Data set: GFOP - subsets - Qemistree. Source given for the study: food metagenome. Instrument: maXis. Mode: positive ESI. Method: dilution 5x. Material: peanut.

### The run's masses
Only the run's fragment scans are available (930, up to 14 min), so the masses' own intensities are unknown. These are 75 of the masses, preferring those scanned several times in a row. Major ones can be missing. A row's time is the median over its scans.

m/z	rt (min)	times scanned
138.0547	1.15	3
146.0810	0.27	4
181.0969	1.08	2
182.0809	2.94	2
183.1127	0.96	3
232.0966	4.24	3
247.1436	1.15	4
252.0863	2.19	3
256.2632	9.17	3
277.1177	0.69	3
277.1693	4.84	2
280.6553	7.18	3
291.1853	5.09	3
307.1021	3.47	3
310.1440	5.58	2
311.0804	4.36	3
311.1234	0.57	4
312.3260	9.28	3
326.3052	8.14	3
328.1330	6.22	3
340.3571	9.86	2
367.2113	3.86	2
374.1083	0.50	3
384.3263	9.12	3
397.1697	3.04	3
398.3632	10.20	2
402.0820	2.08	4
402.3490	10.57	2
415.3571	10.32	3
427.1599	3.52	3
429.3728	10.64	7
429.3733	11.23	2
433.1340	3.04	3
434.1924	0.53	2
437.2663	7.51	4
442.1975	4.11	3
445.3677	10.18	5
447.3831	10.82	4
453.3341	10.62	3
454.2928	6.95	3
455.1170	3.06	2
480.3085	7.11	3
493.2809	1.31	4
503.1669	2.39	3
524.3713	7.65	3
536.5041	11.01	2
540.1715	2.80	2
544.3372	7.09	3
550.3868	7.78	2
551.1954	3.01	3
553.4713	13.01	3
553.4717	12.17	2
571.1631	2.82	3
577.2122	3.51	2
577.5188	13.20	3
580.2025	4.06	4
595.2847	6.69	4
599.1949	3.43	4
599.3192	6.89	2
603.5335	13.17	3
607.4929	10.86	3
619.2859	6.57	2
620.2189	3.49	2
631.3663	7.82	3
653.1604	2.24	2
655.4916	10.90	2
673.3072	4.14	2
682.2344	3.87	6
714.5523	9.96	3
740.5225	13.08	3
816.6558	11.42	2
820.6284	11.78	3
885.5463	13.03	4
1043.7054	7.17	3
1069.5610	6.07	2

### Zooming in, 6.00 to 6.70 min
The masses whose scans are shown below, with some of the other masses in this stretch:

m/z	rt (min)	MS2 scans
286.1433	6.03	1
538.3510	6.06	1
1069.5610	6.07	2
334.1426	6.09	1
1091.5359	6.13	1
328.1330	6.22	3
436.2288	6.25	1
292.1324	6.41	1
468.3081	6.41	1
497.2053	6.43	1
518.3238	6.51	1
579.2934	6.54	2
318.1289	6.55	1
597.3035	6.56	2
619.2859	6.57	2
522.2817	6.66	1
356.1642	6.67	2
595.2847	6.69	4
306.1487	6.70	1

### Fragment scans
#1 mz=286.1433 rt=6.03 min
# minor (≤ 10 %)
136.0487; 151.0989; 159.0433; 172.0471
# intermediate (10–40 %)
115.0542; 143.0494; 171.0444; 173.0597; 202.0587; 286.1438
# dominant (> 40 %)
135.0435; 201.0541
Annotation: [M+H]+, C17H19NO3, O=C(C=CC=Cc1ccc2c(c1)OCO2)N1CCCCC1, Piperine [level 2].
Fragment ions: 286.1438: C17H20NO3+ precursor | 201.0541: C12H9O3+ | 173.0597: C11H9O2+ | 171.0444: C11H7O2+ | 159.0433: C10H7O2+ | 143.0494: C10H7O+ | 135.0435: C8H7O2+ | 115.0542: C9H7+

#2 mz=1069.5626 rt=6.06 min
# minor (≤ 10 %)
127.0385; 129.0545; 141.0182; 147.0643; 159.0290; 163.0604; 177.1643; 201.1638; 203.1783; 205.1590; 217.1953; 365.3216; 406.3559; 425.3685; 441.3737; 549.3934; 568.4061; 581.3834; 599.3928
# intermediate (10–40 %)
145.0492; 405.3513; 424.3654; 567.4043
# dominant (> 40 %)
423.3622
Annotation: Likely Soyasaponin bg, CC1=C(O)C(=O)CC(OC2CC(C)(C)CC3C4=CCC5C6(C)CCC(OC7OC(C(=O)O)C(O)C(O)C7OC7OC(CO)C(O)C(O)C7OC7OC(C)C(O)C(O)C7O)C(C)(CO)C6CCC5(C)C4(C)CCC23C)O1 or a close isomer (C54H84O21, [M+H]+). Estimated probability 0.72.
Fragment ions: 599.3928: C36H55O7+ | 441.3737: C30H49O2+ | 423.3622: C30H47O+ | 405.3513: C30H45+ | 365.3216: C27H41+ | 217.1953: C16H25+ | 201.1638: C15H21+ | 147.0643: C6H11O4+ | 145.0492: C6H9O4+ | 141.0182: C6H5O4+ | 129.0545: C6H9O3+ | 127.0385: C6H7O3+

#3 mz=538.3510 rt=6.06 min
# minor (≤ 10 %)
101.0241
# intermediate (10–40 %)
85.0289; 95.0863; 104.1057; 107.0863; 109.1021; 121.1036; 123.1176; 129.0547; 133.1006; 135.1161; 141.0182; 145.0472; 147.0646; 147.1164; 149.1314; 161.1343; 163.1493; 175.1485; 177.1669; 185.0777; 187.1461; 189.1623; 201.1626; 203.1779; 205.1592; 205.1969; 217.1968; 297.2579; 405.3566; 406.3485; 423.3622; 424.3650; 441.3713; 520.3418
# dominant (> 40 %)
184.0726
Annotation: C26H53NO8P+; most likely C26H52NO8P as [M+H]+. No structure assigned. This scan alone may not settle the call. Estimated probability 0.89.
Fragment ions: 520.3418: C26H51NO7P+ | 405.3566: C23H49O5+ | 205.1592: C14H21O+ | 184.0726: C5H15NO4P+ | 175.1485: C13H19+ | 147.1164: C11H15+ | 147.0646: C6H11O4+ | 141.0182: C6H5O4+ | 135.1161: C10H15+ | 133.1006: C10H13+ | 129.0547: C6H9O3+ | 123.1176: C9H15+ | 109.1021: C8H13+ | 107.0863: C8H11+ | 101.0241: C4H5O3+ | 95.0863: C7H11+ | 85.0289: C4H5O2+

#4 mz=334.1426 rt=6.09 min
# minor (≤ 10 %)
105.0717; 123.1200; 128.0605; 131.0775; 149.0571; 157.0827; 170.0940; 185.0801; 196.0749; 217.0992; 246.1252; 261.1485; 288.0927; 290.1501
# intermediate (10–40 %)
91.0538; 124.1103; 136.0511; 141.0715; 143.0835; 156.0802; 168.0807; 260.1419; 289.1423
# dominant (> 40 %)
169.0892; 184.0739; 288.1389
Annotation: Mass differences fit C2H2O3 to 260.1419. By mass alone: 156.0802 C11H10N+, 91.0538 C7H7+.

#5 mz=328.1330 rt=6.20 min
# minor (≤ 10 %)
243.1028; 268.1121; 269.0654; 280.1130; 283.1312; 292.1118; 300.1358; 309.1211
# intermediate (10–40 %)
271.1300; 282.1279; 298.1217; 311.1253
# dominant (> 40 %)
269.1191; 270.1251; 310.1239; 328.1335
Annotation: C22H18NO2+; most likely C22H17NO2 as [M+H]+. No structure assigned. Estimated probability 0.71.
Fragment ions: 328.1335: C22H18NO2+ precursor | 310.1239: C22H16NO+ | 298.1217: C21H16NO+ | 292.1118: C22H14N+ | 282.1279: C21H16N+ | 280.1130: C21H14N+ | 269.1191: C20H15N+• | 268.1121: C20H14N+

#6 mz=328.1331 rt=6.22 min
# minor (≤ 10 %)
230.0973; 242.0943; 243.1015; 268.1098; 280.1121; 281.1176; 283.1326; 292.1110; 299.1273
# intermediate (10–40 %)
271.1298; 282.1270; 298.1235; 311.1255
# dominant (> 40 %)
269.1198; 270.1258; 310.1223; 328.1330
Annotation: C22H18NO2+; most likely C22H17NO2 as [M+H]+. No structure assigned. Estimated probability 0.70.
Fragment ions: 328.1330: C22H18NO2+ precursor | 310.1223: C22H16NO+ | 298.1235: C21H16NO+ | 292.1110: C22H14N+ | 282.1270: C21H16N+ | 280.1121: C21H14N+ | 269.1198: C20H15N+•

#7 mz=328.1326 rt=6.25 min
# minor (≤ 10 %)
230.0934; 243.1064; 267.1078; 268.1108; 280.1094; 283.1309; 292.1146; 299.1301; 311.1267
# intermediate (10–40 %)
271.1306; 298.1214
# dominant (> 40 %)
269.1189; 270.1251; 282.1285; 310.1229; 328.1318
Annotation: C22H18NO2+; most likely C22H17NO2 as [M+H]+. No structure assigned. Estimated probability 0.71.
Fragment ions: 328.1318: C22H18NO2+ precursor | 310.1229: C22H16NO+ | 298.1214: C21H16NO+ | 282.1285: C21H16N+ | 269.1189: C20H15N+•

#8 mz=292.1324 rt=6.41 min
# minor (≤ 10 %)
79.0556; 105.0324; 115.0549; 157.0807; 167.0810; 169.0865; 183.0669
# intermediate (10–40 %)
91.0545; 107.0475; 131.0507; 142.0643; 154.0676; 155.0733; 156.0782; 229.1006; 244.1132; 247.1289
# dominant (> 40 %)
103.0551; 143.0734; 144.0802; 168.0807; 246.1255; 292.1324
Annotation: By mass alone: 144.0802 C10H10N+, 115.0549 C9H7+, 91.0545 C7H7+.

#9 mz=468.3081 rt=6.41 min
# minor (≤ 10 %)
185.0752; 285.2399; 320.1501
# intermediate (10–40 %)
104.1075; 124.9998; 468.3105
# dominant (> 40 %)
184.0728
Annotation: Lipid: LPC 14:0 (C22H46NO7P, [M+H]+).
Fragment ions: 468.3105: C22H47NO7P+ precursor | 184.0728: C5H15NO4P+ | 124.9998: C2H6O4P+ | 104.1075: C5H14NO+

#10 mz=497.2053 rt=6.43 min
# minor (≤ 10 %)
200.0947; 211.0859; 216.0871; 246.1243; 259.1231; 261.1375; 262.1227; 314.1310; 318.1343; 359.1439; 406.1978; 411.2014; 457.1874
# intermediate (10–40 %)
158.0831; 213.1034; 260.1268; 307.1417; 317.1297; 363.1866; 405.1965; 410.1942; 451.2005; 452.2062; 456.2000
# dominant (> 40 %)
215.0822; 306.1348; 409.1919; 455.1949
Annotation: Mass differences fit C2H2O to 455.1949, CH2O2 to 451.2005.

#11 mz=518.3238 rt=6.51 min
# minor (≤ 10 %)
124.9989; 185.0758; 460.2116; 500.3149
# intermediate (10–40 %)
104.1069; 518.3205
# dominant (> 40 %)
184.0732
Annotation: LPC 18:3, C26H48NO7P, [M+H]+; lysophosphatidylcholine by its class-specific fragments.
Fragment ions: 518.3205: C26H49NO7P+ precursor | 500.3149: C26H47NO6P+ | 184.0732: C5H15NO4P+ | 124.9989: C2H6O4P+ | 104.1069: C5H14NO+

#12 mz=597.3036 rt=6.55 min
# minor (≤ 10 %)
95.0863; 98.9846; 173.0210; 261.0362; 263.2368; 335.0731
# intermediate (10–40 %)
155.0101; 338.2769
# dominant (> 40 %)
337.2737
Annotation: A weak lead: LPI 18:2, C27H49O12P, [M+H]+. Estimated probability 0.67.
Fragment ions: 337.2737: C21H37O3+ | 263.2368: C18H31O+ | 261.0362: C6H14O9P+ | 173.0210: C3H10O6P+ | 155.0101: C3H8O5P+ | 98.9846: H4O4P+

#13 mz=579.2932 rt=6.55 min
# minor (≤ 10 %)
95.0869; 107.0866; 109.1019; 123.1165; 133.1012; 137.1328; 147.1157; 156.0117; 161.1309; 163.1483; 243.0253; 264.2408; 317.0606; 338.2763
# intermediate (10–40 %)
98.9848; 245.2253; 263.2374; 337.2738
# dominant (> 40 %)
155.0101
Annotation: Comes out with scan 12, and the two masses fit one molecule, C27H49O12P, as [M+H]+ there and [M+H-H2O]+ here. That would make the ion C27H48O11P+.
Fragment ions: 337.2738: C21H37O3+ | 263.2374: C18H31O+ | 245.2253: C18H29+ | 155.0101: C3H8O5P+ | 123.1165: C9H15+ | 109.1019: C8H13+ | 98.9848: H4O4P+

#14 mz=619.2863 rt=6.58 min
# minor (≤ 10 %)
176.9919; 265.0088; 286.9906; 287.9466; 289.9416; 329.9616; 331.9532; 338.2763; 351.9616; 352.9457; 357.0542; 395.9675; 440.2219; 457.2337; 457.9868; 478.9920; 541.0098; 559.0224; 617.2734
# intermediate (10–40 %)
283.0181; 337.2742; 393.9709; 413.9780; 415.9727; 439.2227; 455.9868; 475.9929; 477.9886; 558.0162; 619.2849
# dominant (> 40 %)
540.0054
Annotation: Elutes with scan 12, and the two masses fit one molecule, C27H49O12P, as [M+H]+ there and [M+Na]+ here. The ion is then C27H49NaO12P+.

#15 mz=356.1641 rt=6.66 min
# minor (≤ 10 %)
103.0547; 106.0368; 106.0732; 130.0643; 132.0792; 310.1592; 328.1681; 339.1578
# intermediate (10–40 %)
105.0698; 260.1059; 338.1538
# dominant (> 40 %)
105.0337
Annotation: C24H22NO2+; most likely C24H21NO2 as [M+H]+. No structure assigned. Estimated probability 0.92.
Fragment ions: 338.1538: C24H20NO+ | 310.1592: C23H20N+ | 260.1059: C18H14NO+ | 130.0643: C9H8N+ | 105.0698: C8H9+ | 105.0337: C7H5O+

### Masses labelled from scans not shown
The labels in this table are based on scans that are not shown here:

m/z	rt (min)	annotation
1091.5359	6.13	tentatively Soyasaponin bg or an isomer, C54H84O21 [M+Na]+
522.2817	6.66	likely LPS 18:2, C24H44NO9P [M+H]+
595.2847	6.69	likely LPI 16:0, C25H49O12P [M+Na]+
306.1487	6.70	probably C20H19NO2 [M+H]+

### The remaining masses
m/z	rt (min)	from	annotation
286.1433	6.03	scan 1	putatively Piperine, C17H19NO3 [M+H]+
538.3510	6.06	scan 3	probably C26H52NO8P [M+H]+
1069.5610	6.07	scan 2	likely Soyasaponin bg or an isomer, C54H84O21 [M+H]+
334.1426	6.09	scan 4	no label
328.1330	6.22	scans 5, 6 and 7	probably C22H17NO2 [M+H]+
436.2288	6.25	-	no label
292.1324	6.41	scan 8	no label
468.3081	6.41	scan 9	LPC 14:0, C22H46NO7P [M+H]+
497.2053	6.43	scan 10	no label
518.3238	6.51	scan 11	LPC 18:3, C26H48NO7P [M+H]+
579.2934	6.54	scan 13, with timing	probably [M+H-H2O]+ of the molecule that gives 597.3035 (tentatively LPI 18:2)
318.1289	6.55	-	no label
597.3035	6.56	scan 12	tentatively LPI 18:2, C27H49O12P [M+H]+
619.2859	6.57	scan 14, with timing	probably [M+Na]+ of the molecule that gives 597.3035 (tentatively LPI 18:2)
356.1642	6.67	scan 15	probably C24H21NO2 [M+H]+

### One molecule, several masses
- At 6.56 min, 3 masses probably come from one molecule, tentatively LPI 18:2 (C27H49O12P): 597.3035 [M+H]+, 619.2859 [M+Na]+ and 579.2934 [M+H-H2O]+.